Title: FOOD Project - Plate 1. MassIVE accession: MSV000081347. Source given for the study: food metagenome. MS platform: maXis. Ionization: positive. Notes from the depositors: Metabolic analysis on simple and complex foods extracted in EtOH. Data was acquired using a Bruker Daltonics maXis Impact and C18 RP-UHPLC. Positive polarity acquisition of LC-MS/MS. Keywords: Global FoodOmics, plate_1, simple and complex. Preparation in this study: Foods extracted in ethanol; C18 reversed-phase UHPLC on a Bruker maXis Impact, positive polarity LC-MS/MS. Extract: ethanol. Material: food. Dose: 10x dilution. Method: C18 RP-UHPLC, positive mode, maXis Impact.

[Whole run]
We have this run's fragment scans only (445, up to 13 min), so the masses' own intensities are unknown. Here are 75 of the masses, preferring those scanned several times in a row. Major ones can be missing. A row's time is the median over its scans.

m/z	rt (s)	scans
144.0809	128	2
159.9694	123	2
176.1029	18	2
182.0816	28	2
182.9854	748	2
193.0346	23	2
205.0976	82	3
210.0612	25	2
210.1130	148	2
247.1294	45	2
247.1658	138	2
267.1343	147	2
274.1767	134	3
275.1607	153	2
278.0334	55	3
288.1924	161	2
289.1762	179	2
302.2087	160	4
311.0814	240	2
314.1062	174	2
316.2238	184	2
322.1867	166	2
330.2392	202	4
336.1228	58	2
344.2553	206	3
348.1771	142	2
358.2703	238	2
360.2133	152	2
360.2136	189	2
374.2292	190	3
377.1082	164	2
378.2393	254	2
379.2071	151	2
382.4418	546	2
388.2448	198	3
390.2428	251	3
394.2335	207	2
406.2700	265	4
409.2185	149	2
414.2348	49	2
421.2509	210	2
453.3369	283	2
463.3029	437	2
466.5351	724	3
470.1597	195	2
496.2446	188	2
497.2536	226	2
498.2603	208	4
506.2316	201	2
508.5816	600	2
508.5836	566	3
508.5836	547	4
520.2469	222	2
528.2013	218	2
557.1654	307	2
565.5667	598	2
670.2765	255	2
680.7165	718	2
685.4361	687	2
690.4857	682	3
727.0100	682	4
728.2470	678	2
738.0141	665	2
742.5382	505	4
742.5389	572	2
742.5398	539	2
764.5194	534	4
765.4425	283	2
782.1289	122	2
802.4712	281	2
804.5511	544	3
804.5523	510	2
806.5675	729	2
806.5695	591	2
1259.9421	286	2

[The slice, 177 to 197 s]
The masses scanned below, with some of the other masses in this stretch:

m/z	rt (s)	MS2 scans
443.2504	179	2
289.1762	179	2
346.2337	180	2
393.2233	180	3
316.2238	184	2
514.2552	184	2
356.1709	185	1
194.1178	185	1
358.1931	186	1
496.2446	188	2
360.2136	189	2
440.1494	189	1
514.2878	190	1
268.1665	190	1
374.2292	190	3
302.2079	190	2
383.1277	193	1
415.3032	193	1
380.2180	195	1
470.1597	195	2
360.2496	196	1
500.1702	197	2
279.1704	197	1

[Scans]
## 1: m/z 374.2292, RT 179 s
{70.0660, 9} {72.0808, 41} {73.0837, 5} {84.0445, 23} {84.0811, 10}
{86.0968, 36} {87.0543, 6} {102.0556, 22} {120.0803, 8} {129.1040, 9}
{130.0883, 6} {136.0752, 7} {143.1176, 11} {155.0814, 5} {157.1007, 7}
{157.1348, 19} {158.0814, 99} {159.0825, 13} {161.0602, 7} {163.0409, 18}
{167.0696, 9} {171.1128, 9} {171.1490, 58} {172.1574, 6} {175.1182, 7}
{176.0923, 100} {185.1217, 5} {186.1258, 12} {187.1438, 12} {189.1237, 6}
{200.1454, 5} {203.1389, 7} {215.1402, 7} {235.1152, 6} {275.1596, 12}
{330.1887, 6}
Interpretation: C17H32N3O6+; most likely C17H31N3O6 as [M+H]+. No structure assigned. This scan alone may not settle the call. Confidence 0.89.
Peak assignments: 70.0660: C4H8N+; 72.0808: C4H10N+; 84.0445: C4H6NO+; 84.0811: C5H10N+; 86.0968: C5H12N+; 102.0556: C4H8NO2+; 120.0803: C8H10N+; 136.0752: C8H10NO+; 143.1176: C7H15N2O+; 155.0814: C7H11N2O2+; 157.1007: C12H13+; 158.0814: C7H12NO3+; 161.0602: C10H9O2+; 167.0696: C9H11O3+; 171.1128: C8H15N2O2+; 171.1490: C9H19N2O+; 176.0923: C7H14NO4+; 187.1438: C9H19N2O2+; 189.1237: C8H17N2O3+; 203.1389: C9H19N2O3+; 215.1402: C10H19N2O3+; 275.1596: C12H23N2O5+ loss of C5H9NO

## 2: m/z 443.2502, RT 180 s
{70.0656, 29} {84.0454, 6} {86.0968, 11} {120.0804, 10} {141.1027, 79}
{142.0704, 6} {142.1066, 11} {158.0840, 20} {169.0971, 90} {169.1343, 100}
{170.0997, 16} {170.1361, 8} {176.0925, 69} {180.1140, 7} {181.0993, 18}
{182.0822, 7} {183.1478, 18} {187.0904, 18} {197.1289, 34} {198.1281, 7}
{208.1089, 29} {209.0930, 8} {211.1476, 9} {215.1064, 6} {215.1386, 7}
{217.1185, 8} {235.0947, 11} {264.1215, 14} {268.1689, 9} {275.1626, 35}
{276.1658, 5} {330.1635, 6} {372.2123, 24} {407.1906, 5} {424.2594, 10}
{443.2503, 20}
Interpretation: Best ion formula, uncertain: C20H35N4O7+. The call may need more than this one scan. Confidence 0.59.
Peak assignments: 70.0656: C4H8N+; 84.0454: C4H6NO+; 86.0968: C5H12N+; 120.0804: C8H10N+; 141.1027: C7H13N2O+; 158.0840: C10H10N2+•; 169.0971: C8H13N2O2+; 169.1343: C9H17N2O+; 176.0925: C7H14NO4+; 180.1140: C9H14N3O+; 182.0822: C9H12NO3+; 197.1289: C10H17N2O2+; 198.1281: C14H16N+; 208.1089: C10H14N3O2+; 209.0930: C10H13N2O3+; 211.1476: C16H19+; 215.1064: C14H15O2+; 215.1386: C10H19N2O3+; 217.1185: C9H17N2O4+; 235.0947: C11H13N3O3+•; 268.1689: C18H22NO+; 275.1626: C15H21N3O2+•; 372.2123: C17H30N3O6+ loss of C3H5NO; 443.2503: C20H35N4O7+ (precursor)

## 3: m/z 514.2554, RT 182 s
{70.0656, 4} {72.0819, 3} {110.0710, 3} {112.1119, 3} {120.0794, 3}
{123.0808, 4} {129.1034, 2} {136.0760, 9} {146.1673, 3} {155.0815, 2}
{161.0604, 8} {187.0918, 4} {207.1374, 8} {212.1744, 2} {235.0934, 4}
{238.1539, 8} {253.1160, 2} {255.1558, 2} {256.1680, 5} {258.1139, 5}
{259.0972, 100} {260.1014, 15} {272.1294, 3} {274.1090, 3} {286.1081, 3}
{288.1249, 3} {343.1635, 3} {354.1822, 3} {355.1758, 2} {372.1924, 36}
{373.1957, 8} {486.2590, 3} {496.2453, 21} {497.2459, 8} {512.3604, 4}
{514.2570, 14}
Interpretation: Mass differences fit H2O to 496.2453. By mass alone: 136.0760 C8H10NO+. No formula scored well. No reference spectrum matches.

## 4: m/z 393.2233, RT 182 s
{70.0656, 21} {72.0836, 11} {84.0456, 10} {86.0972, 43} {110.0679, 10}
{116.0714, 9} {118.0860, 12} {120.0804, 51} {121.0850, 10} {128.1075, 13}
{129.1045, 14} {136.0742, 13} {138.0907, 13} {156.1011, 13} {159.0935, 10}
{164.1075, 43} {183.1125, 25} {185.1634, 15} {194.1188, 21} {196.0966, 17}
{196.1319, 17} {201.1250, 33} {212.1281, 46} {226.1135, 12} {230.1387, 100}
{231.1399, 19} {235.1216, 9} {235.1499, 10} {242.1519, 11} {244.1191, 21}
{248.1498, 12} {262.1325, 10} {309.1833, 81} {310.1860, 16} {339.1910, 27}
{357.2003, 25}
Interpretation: Best ion formula, uncertain: C17H33N2O8+. Confidence 0.53.
Peak assignments: 70.0656: C4H8N+; 86.0972: C5H12N+; 116.0714: C5H10NO2+; 118.0860: C5H12NO2+; 120.0804: C8H10N+; 128.1075: C7H14NO+; 138.0907: C8H12NO+; 164.1075: C10H14NO+; 183.1125: C9H15N2O2+; 196.0966: C10H14NO3+; 212.1281: C11H18NO3+; 230.1387: C11H20NO4+; 244.1191: C11H18NO5+; 248.1498: C11H22NO5+; 339.1910: C17H27N2O5+ loss of 3 H2O

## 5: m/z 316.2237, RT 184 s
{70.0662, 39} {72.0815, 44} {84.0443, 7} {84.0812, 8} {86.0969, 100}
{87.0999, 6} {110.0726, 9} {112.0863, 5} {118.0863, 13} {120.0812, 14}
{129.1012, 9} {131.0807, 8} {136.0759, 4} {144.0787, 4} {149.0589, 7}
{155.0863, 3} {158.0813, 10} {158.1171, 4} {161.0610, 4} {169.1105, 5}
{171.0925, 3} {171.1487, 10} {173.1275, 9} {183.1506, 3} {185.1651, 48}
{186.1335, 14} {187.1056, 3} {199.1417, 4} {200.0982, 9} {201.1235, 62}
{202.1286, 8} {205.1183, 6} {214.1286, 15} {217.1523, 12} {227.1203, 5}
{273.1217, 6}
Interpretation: C15H30N3O4+; most likely C15H29N3O4 as [M+H]+. No structure assigned. Confidence 0.78.
Peak assignments: 70.0662: C4H8N+; 72.0815: C4H10N+; 84.0443: C4H6NO+; 84.0812: C5H10N+; 86.0969: C5H12N+; 112.0863: C5H10N3+; 118.0863: C5H12NO2+; 120.0812: C8H10N+; 136.0759: C8H10NO+; 158.0813: C7H12NO3+; 171.1487: C9H19N2O+; 185.1651: C10H21N2O+; 201.1235: C9H17N2O3+; 205.1183: C8H17N2O4+

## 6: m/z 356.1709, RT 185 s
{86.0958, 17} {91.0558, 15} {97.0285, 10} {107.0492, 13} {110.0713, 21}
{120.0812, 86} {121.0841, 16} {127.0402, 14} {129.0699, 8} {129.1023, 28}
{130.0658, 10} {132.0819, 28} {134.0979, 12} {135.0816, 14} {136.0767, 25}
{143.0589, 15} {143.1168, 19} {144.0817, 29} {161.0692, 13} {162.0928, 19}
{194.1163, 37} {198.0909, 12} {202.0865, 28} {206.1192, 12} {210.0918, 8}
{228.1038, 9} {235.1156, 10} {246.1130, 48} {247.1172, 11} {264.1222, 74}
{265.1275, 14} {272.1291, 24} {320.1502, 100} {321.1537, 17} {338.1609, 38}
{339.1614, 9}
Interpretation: Mass differences fit H2O to 338.1609, 2 H2O to 320.1502. By mass alone: 130.0658 C9H8N+, 129.1023 C6H13N2O+, 129.0699 C10H9+, 120.0812 C8H10N+, 110.0713 C5H8N3+, 107.0492 C7H7O+, 97.0285 C5H5O2+. No formula scored well. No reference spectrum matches.

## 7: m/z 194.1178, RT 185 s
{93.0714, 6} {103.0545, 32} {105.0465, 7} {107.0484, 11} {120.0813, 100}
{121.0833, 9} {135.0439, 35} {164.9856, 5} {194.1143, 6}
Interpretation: Tentatively Ethyl L-phenylalanate, CCOC(=O)C(N)Cc1ccccc1 (C11H15NO2, [M+H]+). Confidence 0.63.
Possible structures for C11H15NO2 [M+H]+ (probability): Ethyl L-phenylalanate, CCOC(=O)C(N)Cc1ccccc1 0.63; other 0.37
Peak assignments: 103.0545: C8H7+ loss of C3H9NO2; 107.0484: C7H7O+ loss of C4H9NO; 120.0813: C8H10N+ loss of C3H6O2; 135.0439: C8H7O2+ loss of C3H9N

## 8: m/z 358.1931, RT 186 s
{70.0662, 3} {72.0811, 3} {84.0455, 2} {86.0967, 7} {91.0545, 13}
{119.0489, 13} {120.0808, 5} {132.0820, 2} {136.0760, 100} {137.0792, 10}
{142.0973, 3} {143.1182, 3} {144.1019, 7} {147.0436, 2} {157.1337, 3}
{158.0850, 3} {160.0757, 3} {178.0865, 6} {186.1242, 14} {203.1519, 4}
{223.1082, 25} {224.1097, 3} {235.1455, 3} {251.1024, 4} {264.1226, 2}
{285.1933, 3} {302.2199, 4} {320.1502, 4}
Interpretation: By mass alone: 144.1019 C7H14NO2+, 136.0760 C8H10NO+, 91.0545 C7H7+, 86.0967 C5H12N+. No formula scored well. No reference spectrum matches.

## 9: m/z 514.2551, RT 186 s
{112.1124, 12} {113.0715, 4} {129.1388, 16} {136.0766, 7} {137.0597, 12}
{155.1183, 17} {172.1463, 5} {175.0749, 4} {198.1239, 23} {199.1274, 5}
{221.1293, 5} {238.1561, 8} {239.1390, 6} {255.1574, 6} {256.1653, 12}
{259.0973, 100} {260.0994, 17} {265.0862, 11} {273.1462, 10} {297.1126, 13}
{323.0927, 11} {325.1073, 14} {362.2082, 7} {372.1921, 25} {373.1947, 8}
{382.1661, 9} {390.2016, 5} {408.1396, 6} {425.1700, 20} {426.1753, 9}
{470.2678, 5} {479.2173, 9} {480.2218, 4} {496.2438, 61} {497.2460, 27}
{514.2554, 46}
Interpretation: Best ion formula, uncertain: C27H36N3O7+. Confidence 0.65.
Peak assignments: 112.1124: C7H14N+; 113.0715: C5H9N2O+; 129.1388: C7H17N2+; 136.0766: C8H10NO+; 137.0597: C8H9O2+; 155.1183: C8H15N2O+; 175.0749: C11H11O2+; 198.1239: C9H16N3O2+; 221.1293: C12H17N2O2+; 238.1561: C12H20N3O2+; 239.1390: C12H19N2O3+; 256.1653: C12H22N3O3+; 259.0973: C15H15O4+; 265.0862: C17H13O3+; 297.1126: C18H17O4+; 323.0927: C19H15O5+; 325.1073: C19H17O5+; 362.2082: C19H28N3O4+; 372.1921: C20H26N3O4+; 382.1661: C22H24NO5+; 390.2016: C20H28N3O5+; 425.1700: C23H25N2O6+ loss of C4H11NO; 479.2173: C27H31N2O6+ loss of H2O + NH3; 496.2438: C27H34N3O6+ loss of H2O; 514.2554: C27H36N3O7+ (precursor)

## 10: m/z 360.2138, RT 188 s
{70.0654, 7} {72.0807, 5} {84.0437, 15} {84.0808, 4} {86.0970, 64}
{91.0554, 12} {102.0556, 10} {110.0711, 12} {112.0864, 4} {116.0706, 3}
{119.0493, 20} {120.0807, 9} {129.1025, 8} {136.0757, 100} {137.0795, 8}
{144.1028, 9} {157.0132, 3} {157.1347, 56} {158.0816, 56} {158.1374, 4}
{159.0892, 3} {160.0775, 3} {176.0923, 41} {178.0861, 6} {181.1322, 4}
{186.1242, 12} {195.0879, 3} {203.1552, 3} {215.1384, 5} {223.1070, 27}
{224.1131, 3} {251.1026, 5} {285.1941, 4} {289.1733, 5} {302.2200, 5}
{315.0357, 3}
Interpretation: Best ion formula, uncertain: C16H30N3O6+. This scan alone may not settle the call. Confidence 0.79.
Possible structures for C16H29N3O6 [M+H]+ (probability): Leu-Glu-Val, CC(C)CC(N)C(=O)NC(CCC(=O)O)C(=O)NC(C(=O)O)C(C)C 0.11; Ile-Glu-Val, CCC(C)C(N)C(=O)NC(CCC(=O)O)C(=O)NC(C(=O)O)C(C)C 0.08; Glu-Leu-Val, CC(C)CC(NC(=O)C(N)CCC(=O)O)C(=O)NC(C(=O)O)C(C)C 0.07; Glu-Ile-Val, CCC(C)C(NC(=O)C(N)CCC(=O)O)C(=O)NC(C(=O)O)C(C)C 0.06; other 0.68
Peak assignments: 70.0654: C4H8N+; 72.0807: C4H10N+; 84.0437: C4H6NO+; 84.0808: C5H10N+; 86.0970: C5H12N+; 102.0556: C4H8NO2+; 110.0711: C5H8N3+; 119.0493: C8H7O+; 120.0807: C8H10N+; 129.1025: C6H13N2O+; 136.0757: C8H10NO+; 144.1028: C7H14NO2+; 157.1347: C8H17N2O+; 158.0816: C7H12NO3+; 176.0923: C7H14NO4+; 178.0861: C10H12NO2+; 186.1242: C8H16N3O2+; 215.1384: C10H19N2O3+

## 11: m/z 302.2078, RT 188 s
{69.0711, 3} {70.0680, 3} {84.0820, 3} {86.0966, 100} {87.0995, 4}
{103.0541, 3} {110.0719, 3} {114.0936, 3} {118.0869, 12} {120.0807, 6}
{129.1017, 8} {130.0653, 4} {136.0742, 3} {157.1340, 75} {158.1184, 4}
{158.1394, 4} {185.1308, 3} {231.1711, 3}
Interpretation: [M+H]+ of C14H27N3O4; a weak lead is Ala-Ile-Val, CCC(C)C(NC(=O)C(C)N)C(=O)NC(C(=O)O)C(C)C or something close to it. Confidence 0.56.
Peak assignments: 86.0966: C5H12N+; 118.0869: C5H12NO2+; 120.0807: C8H10N+; 129.1017: C6H13N2O+; 157.1340: C8H17N2O+

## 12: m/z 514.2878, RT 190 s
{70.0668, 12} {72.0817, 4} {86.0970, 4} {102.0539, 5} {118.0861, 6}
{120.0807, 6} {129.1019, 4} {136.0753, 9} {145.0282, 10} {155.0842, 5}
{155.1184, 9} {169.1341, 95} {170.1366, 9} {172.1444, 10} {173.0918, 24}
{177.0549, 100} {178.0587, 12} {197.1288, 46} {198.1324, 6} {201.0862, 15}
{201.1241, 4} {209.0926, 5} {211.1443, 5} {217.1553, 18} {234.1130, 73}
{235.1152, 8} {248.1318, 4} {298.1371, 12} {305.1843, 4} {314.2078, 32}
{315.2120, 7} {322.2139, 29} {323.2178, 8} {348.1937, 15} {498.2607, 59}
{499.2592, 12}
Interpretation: By mass alone: 173.0918 C7H13N2O3+, 172.1444 C8H18N3O+, 169.1341 C9H17N2O+, 155.1184 C8H15N2O+, 120.0807 C8H10N+, 118.0861 C5H12NO2+. No formula scored well. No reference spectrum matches.

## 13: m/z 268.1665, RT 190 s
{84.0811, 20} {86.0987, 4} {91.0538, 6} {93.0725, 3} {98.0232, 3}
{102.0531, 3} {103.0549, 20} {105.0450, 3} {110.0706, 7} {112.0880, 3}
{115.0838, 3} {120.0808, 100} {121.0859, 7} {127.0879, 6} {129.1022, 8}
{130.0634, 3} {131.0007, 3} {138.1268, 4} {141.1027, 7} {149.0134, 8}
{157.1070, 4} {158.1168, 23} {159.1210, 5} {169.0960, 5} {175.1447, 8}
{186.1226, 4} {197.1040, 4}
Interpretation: By mass alone: 141.1027 C7H13N2O+, 129.1022 C6H13N2O+, 120.0808 C8H10N+, 103.0549 C8H7+, 91.0538 C7H7+, 84.0811 C5H10N+. Candidate ion formulas, none certain: C13H22N3O3+, score 0.16. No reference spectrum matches.

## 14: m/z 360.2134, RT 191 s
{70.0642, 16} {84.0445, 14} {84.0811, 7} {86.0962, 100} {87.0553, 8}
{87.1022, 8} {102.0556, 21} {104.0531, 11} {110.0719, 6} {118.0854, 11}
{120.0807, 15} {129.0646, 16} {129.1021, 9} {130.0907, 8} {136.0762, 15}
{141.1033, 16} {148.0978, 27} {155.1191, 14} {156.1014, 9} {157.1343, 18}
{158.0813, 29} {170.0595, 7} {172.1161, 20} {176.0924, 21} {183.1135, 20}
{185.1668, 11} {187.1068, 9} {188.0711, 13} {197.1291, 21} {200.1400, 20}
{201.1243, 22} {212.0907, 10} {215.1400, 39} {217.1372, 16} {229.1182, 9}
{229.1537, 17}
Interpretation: C16H30N3O6+; most likely C16H29N3O6 as [M+H]+. No structure assigned. Confidence 0.72.
Possible structures for C16H29N3O6 [M+H]+ (probability): Leu-Glu-Val, CC(C)CC(N)C(=O)NC(CCC(=O)O)C(=O)NC(C(=O)O)C(C)C 0.15; Ile-Glu-Val, CCC(C)C(N)C(=O)NC(CCC(=O)O)C(=O)NC(C(=O)O)C(C)C 0.11; Glu-Leu-Val, CC(C)CC(NC(=O)C(N)CCC(=O)O)C(=O)NC(C(=O)O)C(C)C 0.10; Glu-Ile-Val, CCC(C)C(NC(=O)C(N)CCC(=O)O)C(=O)NC(C(=O)O)C(C)C 0.08; other 0.56
Peak assignments: 84.0445: C4H6NO+; 84.0811: C5H10N+; 86.0962: C5H12N+; 87.0553: C3H7N2O+; 102.0556: C4H8NO2+; 110.0719: C5H8N3+; 120.0807: C8H10N+; 129.1021: C6H13N2O+; 136.0762: C8H10NO+; 141.1033: C7H13N2O+; 148.0978: C6H14NO3+; 156.1014: C8H14NO2+; 157.1343: C8H17N2O+; 158.0813: C7H12NO3+; 170.0595: C11H8NO+; 176.0924: C7H14NO4+; 183.1135: C9H15N2O2+; 188.0711: C11H10NO2+; 197.1291: C10H17N2O2+; 200.1400: C9H18N3O2+; 201.1243: C9H17N2O3+; 215.1400: C10H19N2O3+; 229.1182: C10H17N2O4+

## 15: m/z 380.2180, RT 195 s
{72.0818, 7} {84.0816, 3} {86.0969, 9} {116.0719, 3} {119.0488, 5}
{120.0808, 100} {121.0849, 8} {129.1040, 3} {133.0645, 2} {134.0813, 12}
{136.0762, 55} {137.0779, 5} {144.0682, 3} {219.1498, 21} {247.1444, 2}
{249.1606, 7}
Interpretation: Best ion formula, uncertain: C19H30N3O5+. This ion alone may not settle the call. Confidence 0.67.
Peak assignments: 72.0818: C4H10N+; 86.0969: C5H12N+; 119.0488: C8H7O+; 120.0808: C8H10N+; 134.0813: C5H12NO3+; 136.0762: C8H10NO+; 219.1498: C13H19N2O+; 249.1606: C14H21N2O2+

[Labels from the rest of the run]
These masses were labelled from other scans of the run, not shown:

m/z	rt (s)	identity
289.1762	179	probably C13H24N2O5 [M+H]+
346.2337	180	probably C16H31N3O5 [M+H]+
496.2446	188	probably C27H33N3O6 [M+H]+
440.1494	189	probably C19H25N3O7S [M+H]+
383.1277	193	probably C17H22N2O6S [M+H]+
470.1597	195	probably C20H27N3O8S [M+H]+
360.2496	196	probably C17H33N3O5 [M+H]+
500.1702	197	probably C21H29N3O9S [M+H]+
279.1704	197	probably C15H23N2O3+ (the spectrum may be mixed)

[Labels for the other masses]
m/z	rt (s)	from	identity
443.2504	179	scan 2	tentatively C20H35N4O7+
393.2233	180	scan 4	tentatively C17H33N2O8+
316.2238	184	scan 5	probably C15H29N3O4 [M+H]+
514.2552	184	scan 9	tentatively C27H36N3O7+
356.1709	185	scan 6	not assigned
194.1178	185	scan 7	tentatively Ethyl L-phenylalanate, C11H15NO2 [M+H]+
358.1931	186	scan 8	not assigned
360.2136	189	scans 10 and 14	probably C16H29N3O6 [M+H]+
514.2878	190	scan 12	not assigned
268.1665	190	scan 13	not assigned
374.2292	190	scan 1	probably C17H31N3O6 [M+H]+
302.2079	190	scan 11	tentatively Ala-Ile-Val or an isomer, C14H27N3O4 [M+H]+
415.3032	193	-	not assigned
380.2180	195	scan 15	tentatively C19H30N3O5+